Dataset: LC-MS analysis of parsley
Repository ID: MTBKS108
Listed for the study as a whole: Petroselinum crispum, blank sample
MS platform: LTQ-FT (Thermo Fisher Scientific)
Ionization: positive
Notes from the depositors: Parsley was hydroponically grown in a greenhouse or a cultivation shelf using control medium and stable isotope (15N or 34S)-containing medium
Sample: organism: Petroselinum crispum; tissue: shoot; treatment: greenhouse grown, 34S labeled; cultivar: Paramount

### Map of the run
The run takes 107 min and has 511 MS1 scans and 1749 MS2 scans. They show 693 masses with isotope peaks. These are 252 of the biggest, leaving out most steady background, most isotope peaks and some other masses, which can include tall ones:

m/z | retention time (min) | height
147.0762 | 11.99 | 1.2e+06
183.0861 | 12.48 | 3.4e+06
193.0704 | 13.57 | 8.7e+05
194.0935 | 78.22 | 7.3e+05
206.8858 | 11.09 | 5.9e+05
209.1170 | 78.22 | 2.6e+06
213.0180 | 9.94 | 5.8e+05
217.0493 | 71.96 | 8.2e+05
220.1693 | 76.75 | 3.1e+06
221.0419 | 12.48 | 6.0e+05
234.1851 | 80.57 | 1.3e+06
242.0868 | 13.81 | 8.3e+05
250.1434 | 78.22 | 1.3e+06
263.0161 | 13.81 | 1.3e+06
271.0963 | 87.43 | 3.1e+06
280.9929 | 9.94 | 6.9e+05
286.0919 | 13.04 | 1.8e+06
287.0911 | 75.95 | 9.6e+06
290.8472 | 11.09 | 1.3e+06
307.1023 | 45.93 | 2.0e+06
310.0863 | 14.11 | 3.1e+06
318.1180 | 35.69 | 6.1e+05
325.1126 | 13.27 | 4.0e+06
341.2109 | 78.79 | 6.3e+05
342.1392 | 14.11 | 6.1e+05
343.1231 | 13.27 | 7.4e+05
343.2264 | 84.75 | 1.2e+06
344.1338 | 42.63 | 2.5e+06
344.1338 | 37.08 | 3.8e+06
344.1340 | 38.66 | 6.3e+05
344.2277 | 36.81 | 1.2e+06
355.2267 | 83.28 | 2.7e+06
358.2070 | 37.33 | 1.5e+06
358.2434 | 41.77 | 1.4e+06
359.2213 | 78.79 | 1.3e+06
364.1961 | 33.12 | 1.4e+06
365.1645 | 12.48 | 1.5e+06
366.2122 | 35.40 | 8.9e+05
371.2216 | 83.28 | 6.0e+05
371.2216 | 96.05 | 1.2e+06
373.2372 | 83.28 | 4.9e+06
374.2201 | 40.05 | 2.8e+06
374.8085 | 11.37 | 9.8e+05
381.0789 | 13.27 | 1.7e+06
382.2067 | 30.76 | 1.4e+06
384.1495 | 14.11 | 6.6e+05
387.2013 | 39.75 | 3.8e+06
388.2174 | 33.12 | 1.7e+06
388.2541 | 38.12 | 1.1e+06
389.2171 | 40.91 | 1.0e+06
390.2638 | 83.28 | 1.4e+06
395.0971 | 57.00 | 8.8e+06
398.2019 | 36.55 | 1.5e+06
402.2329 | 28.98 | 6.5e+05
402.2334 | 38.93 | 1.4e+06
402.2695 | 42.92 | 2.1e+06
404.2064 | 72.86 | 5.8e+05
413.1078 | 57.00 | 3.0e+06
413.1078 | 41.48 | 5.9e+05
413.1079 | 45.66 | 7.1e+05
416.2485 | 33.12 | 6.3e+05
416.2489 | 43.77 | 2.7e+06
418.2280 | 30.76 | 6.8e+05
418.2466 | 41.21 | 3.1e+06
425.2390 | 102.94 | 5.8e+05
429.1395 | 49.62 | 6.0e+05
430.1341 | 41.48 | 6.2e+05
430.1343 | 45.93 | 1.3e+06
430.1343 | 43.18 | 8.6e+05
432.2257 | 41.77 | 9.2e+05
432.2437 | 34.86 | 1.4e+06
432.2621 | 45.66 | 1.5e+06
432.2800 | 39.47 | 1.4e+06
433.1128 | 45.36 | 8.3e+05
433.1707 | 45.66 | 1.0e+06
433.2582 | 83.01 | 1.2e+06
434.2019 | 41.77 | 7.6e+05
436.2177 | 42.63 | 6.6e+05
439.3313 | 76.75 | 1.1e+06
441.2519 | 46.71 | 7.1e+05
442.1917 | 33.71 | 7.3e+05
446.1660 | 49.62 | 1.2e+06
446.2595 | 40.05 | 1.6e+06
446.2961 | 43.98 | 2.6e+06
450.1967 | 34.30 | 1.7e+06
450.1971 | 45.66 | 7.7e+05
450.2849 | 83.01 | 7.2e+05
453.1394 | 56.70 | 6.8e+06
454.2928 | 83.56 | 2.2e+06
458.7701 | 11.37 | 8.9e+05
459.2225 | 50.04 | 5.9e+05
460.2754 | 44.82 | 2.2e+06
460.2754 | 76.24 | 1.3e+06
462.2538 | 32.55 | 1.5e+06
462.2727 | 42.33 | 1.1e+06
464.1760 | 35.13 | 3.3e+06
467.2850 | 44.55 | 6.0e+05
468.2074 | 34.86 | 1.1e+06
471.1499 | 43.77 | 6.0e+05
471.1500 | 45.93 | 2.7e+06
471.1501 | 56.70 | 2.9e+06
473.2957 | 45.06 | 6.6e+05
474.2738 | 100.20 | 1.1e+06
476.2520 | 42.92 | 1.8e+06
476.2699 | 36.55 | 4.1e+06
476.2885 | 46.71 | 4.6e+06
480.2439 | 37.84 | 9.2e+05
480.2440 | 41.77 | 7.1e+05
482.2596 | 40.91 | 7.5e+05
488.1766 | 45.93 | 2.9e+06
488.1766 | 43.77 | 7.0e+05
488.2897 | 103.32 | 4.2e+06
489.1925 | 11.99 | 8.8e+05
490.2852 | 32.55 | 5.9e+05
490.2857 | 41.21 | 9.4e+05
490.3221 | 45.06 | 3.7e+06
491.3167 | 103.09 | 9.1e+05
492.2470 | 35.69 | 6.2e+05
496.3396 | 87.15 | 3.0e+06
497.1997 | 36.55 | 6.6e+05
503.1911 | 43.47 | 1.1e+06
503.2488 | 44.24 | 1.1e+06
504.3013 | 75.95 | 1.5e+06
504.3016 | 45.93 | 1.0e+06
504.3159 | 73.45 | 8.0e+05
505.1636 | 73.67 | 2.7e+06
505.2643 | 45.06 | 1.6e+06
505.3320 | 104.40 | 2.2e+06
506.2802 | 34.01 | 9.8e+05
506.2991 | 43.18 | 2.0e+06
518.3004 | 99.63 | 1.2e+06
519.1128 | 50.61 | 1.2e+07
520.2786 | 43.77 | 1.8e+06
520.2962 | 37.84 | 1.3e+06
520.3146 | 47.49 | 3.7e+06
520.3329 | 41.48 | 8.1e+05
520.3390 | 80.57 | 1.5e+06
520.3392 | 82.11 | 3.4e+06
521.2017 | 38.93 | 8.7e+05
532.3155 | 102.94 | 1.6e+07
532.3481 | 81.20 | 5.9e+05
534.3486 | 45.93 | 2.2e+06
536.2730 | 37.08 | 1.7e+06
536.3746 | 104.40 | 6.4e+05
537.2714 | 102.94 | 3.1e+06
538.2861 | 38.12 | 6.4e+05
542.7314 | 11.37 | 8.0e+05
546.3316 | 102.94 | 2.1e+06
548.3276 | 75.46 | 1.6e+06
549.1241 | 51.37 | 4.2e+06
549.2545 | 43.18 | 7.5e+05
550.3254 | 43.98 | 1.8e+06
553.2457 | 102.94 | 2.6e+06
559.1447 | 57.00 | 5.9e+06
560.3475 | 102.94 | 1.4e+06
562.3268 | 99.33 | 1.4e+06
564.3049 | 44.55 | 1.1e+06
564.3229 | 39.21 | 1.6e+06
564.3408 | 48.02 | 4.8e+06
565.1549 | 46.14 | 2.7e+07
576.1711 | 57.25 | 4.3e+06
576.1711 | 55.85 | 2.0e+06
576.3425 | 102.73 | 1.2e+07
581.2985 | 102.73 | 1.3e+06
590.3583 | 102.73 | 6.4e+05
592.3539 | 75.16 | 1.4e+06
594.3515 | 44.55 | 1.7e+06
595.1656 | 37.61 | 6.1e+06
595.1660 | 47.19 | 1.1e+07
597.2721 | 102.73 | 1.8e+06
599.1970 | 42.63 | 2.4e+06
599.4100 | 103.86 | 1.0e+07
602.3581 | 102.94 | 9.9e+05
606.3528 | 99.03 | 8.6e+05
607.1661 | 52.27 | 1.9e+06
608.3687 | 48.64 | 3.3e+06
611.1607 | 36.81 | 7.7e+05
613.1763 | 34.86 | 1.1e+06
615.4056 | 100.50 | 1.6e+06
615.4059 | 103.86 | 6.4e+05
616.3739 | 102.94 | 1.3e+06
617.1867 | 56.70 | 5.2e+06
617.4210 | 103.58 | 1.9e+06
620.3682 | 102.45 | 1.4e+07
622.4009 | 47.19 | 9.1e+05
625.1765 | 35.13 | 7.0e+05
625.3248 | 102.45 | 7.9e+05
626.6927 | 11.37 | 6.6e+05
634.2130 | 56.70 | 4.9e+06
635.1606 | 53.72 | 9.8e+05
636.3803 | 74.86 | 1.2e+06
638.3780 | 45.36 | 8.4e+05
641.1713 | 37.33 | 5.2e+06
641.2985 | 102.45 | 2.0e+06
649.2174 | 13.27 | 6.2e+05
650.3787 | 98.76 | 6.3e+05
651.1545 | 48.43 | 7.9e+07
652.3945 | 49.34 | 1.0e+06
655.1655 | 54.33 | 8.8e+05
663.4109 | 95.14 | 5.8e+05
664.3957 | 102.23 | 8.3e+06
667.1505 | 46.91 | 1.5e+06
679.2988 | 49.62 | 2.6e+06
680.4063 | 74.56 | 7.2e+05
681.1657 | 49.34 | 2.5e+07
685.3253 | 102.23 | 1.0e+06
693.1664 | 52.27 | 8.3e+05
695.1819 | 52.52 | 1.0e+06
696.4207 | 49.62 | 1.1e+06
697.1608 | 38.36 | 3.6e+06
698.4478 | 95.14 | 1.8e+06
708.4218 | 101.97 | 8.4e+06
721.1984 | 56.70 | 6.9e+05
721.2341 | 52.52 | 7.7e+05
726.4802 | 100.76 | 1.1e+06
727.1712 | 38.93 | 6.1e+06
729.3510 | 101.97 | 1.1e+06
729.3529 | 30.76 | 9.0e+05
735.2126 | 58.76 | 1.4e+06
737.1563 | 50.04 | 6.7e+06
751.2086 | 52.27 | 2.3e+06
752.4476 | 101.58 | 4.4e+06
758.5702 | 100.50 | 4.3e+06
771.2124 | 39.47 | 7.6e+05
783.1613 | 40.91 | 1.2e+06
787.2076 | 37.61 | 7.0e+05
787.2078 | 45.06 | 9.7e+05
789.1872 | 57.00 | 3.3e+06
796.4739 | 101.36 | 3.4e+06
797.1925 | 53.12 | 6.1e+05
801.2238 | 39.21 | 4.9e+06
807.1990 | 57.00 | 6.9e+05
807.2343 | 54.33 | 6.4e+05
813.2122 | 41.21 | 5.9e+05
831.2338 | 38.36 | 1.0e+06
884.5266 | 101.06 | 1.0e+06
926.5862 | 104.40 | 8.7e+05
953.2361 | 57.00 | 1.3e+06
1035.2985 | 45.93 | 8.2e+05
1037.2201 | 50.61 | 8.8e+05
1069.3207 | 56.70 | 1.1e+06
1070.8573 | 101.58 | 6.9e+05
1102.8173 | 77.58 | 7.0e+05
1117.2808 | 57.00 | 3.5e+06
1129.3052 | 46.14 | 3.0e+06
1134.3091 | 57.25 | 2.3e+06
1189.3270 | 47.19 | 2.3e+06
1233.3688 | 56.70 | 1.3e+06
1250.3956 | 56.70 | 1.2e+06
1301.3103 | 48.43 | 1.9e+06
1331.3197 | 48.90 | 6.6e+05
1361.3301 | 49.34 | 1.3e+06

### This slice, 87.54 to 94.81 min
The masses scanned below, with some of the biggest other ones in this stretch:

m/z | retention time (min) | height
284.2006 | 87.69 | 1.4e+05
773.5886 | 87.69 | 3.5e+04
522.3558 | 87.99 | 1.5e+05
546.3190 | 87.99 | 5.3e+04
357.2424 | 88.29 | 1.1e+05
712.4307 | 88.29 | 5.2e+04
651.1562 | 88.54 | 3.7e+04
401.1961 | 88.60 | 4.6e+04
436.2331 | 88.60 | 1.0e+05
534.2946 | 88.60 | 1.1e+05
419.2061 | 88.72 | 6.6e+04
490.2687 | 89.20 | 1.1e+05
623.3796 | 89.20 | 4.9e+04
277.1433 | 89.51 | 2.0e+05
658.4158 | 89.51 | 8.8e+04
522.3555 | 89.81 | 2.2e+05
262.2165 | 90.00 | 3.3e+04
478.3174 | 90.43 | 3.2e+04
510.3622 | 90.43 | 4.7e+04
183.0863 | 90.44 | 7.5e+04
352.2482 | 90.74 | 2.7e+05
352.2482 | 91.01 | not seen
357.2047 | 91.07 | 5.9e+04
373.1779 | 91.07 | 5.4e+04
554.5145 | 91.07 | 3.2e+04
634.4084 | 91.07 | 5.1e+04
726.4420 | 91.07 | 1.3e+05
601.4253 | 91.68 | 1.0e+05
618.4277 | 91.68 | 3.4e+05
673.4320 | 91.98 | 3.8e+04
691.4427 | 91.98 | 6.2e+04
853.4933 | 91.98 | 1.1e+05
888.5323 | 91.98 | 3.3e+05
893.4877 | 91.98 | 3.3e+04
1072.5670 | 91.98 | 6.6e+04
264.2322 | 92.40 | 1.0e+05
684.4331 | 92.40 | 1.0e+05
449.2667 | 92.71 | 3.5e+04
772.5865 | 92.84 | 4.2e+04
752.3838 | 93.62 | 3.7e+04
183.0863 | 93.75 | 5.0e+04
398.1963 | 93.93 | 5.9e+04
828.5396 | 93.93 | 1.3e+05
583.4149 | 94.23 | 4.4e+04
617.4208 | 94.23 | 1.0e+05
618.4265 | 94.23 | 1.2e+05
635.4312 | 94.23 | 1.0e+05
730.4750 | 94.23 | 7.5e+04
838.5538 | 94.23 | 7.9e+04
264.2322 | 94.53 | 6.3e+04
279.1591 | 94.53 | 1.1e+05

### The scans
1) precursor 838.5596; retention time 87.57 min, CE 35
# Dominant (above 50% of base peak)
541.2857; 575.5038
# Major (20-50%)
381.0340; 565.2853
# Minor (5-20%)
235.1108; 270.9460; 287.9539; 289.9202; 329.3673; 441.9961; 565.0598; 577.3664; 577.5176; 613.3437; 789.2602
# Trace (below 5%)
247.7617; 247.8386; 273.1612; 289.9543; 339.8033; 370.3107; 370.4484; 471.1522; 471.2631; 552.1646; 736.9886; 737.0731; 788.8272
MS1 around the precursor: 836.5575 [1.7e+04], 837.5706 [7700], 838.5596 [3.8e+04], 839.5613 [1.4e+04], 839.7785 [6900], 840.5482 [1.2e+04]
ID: Tentative composition C46H81NO10P+.

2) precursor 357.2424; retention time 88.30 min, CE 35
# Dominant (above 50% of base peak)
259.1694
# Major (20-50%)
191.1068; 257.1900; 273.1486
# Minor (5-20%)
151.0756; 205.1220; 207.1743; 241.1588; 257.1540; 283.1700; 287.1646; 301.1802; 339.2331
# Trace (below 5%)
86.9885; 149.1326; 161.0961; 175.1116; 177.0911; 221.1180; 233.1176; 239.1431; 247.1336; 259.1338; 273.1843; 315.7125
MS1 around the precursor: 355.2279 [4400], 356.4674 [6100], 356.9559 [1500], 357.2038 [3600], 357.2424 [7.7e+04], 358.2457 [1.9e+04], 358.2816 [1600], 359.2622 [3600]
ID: Composition C23H33O3+; not identified further. Estimated probability 1.00.
Assigned peaks: m/z 149.1326 C11H17+; m/z 151.0756 C9H11O2+; m/z 177.0911 C11H13O2+; m/z 191.1068 C12H15O2+; m/z 205.1220 C13H17O2+; m/z 207.1743 C14H23O+; m/z 241.1588 C17H21O+; m/z 257.1540 C17H21O2+; m/z 257.1900 C18H25O+; m/z 259.1338 C16H19O3+; m/z 259.1694 C17H23O2+; m/z 273.1486 C17H21O3+; m/z 283.1700 C19H23O2+; m/z 287.1646 C18H23O3+; m/z 301.1802 C19H25O3+; m/z 339.2331 C23H31O2+

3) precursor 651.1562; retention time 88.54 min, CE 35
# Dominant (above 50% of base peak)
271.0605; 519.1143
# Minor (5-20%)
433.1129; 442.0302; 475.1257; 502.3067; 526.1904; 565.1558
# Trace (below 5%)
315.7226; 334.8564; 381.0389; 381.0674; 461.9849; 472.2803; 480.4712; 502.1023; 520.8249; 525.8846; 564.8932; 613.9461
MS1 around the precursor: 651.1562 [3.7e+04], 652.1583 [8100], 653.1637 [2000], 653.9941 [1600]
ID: Ion C29H31O17+, likely [M+H]+ of C29H30O17; structure open. Estimated probability 0.71.
Assigned peaks: m/z 271.0605 C15H11O5+; m/z 433.1129 C21H21O10+; m/z 475.1257 C23H23O11+; m/z 519.1143 C24H23O13+; m/z 565.1558 C26H29O14+

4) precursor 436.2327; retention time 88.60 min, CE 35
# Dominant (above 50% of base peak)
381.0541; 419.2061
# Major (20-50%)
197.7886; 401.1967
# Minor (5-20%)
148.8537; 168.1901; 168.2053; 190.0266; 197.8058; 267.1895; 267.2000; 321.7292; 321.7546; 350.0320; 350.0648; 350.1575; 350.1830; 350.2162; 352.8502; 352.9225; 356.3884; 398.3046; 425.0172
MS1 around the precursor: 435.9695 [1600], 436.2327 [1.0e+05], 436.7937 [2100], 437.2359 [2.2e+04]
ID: Mass differences fit NH3 to 419.2061, H2O + NH3 to 401.1967. Formula: undetermined. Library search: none.

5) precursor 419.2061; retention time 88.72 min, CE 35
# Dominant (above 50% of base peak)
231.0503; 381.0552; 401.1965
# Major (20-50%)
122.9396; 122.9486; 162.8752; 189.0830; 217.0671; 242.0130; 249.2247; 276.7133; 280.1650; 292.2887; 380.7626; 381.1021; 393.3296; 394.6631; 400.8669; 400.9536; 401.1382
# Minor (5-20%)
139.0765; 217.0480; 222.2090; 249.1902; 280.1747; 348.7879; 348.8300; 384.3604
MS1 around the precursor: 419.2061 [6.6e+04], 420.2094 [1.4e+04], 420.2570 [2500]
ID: Tentative composition C23H31O7+. Much of the strong signal is not assigned to this ion.

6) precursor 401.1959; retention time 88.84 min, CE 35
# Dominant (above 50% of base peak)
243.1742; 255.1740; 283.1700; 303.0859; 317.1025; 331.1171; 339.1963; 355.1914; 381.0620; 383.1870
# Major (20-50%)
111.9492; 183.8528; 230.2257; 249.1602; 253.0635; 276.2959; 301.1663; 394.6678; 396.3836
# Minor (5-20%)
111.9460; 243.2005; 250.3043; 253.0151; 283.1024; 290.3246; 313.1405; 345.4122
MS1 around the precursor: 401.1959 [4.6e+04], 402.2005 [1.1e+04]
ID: Composition C23H29O6+; not identified further. Estimated probability 0.96.
Assigned peaks: m/z 243.1742 C17H23O+; m/z 255.1740 C18H23O+; m/z 283.1700 C19H23O2+; m/z 303.0859 C16H15O6+; m/z 317.1025 C17H17O6+; m/z 331.1171 C18H19O6+; m/z 339.1963 C22H27O3+; m/z 355.1914 C22H27O4+; m/z 383.1870 C23H27O5+

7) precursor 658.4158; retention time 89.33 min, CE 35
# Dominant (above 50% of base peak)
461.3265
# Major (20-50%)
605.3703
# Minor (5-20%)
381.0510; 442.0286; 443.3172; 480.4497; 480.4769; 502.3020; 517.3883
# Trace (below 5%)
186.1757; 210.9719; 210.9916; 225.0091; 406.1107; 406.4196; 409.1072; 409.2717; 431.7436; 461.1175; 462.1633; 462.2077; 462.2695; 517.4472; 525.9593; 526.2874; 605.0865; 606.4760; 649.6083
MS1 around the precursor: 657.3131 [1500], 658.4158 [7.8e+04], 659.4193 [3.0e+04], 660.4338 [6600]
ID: Tentative composition C34H60NO11+. Estimated probability 0.59.
Assigned peaks: m/z 461.3265 C28H45O5+; m/z 502.3020 C25H44NO9+; m/z 517.3883 C32H53O5+; m/z 605.3703 C34H53O9+

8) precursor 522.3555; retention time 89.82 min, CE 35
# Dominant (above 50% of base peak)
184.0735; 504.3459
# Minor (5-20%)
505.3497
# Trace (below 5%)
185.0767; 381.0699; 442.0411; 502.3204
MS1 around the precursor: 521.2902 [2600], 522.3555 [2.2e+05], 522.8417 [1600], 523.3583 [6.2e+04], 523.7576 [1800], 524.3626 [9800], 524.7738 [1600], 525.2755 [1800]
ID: Composition C26H53NO7P+; not identified further. Estimated probability 1.00.
Assigned peaks: m/z 184.0735 C5H15NO4P+; m/z 504.3459 C26H51NO6P+

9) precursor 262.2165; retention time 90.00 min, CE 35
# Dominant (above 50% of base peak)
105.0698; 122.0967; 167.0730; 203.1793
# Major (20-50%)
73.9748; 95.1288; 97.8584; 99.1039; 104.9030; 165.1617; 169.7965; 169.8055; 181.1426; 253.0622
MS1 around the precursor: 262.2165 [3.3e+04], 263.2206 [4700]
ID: Tentative composition C17H28NO+. Much of the strong signal is not assigned to this ion.

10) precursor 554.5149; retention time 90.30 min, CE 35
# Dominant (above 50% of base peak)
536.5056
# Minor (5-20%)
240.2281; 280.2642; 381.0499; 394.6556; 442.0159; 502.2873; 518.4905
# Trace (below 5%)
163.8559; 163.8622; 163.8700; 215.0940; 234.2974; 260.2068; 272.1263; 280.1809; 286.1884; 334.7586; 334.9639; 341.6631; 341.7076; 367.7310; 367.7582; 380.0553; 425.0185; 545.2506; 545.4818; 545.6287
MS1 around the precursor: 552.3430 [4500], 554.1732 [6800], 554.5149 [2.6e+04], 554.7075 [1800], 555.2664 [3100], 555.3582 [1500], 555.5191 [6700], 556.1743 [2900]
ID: Probably Cer 34:1;O3, C34H67NO4, as [M+H]+. Estimated probability 0.74.
Assigned peaks: m/z 280.2642 C18H34NO+; m/z 536.5056 C34H66NO3+

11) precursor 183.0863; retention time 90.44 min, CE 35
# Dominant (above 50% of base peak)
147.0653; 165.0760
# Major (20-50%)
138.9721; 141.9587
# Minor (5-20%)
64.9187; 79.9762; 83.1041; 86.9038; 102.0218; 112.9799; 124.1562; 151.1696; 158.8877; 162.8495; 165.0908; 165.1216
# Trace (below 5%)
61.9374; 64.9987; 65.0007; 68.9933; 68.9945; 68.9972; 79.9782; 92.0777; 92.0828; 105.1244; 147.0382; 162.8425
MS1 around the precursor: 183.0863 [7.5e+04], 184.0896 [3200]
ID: [M+H]+ of C6H14O6; probably Mannitol, OCC(O)C(O)C(O)C(O)CO or a near isomer. Estimated probability 0.78.
Assigned peaks: m/z 68.9972 C3HO2+; m/z 147.0653 C6H11O4+; m/z 165.0760 C6H13O5+

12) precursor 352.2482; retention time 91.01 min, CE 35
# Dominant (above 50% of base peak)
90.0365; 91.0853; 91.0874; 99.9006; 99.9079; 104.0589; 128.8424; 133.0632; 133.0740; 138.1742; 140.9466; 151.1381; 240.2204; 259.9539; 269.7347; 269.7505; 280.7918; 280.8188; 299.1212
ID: Tentative composition C20H34NO4+. Much of the strong signal is not assigned to this ion.

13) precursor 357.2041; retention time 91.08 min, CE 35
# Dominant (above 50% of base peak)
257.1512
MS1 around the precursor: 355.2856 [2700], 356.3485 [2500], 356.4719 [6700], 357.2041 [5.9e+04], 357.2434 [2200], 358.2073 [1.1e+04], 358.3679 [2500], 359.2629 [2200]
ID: Tentative composition C20H30NaO4+. This ion alone may not settle the call. Estimated probability 0.69.
Assigned peaks: m/z 257.1512 C15H22NaO2+

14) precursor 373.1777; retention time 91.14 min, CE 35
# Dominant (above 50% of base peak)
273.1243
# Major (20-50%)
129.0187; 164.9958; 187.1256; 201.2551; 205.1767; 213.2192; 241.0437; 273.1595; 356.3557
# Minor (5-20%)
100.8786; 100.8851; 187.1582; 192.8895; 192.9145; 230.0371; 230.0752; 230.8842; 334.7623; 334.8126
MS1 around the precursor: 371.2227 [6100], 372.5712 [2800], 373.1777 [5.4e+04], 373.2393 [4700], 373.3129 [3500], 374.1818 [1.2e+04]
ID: Tentative composition C20H30KO4+. This ion alone may not settle the call. Much of the strong signal is not assigned to this ion.

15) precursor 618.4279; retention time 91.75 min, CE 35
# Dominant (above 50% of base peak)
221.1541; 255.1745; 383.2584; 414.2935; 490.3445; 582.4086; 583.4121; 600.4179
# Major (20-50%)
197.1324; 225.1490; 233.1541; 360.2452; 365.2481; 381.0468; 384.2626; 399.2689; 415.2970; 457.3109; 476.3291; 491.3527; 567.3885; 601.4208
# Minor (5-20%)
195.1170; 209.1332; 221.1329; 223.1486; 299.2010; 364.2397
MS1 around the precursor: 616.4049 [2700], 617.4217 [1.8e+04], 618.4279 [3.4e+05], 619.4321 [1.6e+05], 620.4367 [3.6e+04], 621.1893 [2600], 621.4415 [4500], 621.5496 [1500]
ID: Mass differences fit H2O to 600.4179, 2 H2O to 582.4086. Formula: undetermined. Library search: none.

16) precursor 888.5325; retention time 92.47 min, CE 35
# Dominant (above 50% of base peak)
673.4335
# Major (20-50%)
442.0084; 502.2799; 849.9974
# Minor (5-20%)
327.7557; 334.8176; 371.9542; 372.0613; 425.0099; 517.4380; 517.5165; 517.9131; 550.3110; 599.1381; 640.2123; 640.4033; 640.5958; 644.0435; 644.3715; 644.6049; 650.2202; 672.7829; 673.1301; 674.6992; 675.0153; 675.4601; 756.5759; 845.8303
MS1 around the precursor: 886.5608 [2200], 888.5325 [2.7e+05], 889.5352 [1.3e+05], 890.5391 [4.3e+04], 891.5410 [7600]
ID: Tentative composition C45H78NO16+.

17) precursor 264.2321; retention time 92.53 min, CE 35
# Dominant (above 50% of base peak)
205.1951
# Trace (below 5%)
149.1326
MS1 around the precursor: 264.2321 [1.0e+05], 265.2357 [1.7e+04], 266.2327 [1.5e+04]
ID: Composition C17H30NO+; not identified further. Estimated probability 0.94.
Assigned peaks: m/z 149.1326 C11H17+; m/z 205.1951 C15H25+

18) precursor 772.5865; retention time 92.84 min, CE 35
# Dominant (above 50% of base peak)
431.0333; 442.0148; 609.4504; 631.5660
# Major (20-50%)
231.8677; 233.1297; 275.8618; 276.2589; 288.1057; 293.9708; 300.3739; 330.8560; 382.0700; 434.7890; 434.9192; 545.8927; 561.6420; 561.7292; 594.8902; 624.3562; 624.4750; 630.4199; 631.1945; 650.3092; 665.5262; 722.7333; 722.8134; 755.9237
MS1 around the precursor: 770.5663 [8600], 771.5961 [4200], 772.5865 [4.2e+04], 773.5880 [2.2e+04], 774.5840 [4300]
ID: phosphatidylethanolamine; PE 38:2; C43H82NO8P; [M+H]+. Sum composition; the individual chains are not resolved.
Assigned peaks: m/z 233.1297 C11H22O3P+; m/z 609.4504 C32H66O8P+; m/z 624.4750 C36H67NO5P+; m/z 631.5660 C41H75O4+; m/z 665.5262 C40H74O5P+

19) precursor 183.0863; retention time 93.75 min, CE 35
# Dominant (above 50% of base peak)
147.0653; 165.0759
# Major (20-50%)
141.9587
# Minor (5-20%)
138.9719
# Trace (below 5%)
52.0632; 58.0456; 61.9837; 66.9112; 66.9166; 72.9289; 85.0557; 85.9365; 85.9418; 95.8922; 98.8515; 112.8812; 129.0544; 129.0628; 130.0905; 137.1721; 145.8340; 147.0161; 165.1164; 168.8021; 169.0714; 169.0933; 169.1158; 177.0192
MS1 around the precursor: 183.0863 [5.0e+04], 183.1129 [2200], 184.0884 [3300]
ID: [M+H]+ of C6H14O6; a weak lead is Mannitol, OCC(O)C(O)C(O)C(O)CO or something close to it. This scan alone may not settle the call. Estimated probability 0.52.
Assigned peaks: m/z 147.0653 C6H11O4+; m/z 165.0759 C6H13O5+; m/z 169.0714 C5H13O6+

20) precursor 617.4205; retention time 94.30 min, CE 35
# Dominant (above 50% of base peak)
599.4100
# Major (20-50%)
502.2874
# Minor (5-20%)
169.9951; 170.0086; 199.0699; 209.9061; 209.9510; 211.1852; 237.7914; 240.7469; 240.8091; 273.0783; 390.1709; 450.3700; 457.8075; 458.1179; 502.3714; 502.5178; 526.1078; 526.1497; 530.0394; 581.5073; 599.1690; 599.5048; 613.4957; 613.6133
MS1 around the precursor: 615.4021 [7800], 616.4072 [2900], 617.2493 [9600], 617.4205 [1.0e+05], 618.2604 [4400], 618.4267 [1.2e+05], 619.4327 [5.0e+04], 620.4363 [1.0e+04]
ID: Mass differences fit H2O to 599.4100. Formula: undetermined. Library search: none.

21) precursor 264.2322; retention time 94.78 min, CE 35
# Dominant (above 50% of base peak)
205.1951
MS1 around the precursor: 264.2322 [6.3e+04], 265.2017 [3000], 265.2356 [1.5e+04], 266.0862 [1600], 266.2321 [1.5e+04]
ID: Composition C17H30NO+; not identified further. Estimated probability 0.94.
Assigned peaks: m/z 205.1951 C15H25+

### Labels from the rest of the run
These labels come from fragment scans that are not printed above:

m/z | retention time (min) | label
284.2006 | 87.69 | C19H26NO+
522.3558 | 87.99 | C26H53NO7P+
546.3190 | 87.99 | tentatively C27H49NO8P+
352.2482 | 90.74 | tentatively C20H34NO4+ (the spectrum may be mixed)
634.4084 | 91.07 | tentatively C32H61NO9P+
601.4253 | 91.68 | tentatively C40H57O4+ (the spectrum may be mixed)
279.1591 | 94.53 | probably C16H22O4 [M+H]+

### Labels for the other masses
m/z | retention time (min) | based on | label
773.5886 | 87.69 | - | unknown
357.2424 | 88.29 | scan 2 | C23H33O3+
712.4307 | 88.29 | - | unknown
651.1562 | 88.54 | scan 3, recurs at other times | probably C29H30O17 [M+H]+ (perhaps background, or a peak's tail)
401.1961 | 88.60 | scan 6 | C23H29O6+
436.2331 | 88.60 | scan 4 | unknown
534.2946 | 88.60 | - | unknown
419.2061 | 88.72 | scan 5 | tentatively C23H31O7+ (the spectrum may be mixed)
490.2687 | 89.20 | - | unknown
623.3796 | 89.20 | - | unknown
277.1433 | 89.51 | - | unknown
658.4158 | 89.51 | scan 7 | tentatively C34H60NO11+
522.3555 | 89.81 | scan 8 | C26H53NO7P+
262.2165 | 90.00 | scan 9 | tentatively C17H28NO+ (the spectrum may be mixed)
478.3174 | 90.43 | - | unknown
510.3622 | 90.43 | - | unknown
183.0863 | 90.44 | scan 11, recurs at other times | likely Mannitol or an isomer, C6H14O6 [M+H]+ (perhaps background, or a peak's tail)
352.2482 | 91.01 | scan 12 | tentatively C20H34NO4+ (the spectrum may be mixed) (not in the survey scan, so doubtful)
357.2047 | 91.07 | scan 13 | tentatively C20H30NaO4+
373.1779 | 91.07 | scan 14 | tentatively C20H30KO4+ (the spectrum may be mixed)
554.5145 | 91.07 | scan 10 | likely Cer 34:1;O3, C34H67NO4 [M+H]+
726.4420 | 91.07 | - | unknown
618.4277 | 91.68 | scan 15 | unknown
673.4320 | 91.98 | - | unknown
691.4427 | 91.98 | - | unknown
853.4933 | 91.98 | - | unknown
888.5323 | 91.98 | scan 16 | tentatively C45H78NO16+
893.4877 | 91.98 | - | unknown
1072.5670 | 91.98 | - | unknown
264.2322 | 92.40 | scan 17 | C17H30NO+
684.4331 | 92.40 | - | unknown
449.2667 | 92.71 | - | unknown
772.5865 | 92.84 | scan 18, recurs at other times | PE 38:2, C43H82NO8P [M+H]+ (perhaps background, or a peak's tail)
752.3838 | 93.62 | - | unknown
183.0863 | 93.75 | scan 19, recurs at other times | tentatively Mannitol or an isomer, C6H14O6 [M+H]+ (perhaps background, or a peak's tail)
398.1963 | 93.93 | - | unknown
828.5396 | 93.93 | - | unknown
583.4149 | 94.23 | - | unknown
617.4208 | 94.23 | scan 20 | unknown
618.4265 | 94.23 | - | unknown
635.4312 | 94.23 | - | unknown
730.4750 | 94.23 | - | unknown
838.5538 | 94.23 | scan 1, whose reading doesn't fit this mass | unknown
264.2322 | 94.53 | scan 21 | C17H30NO+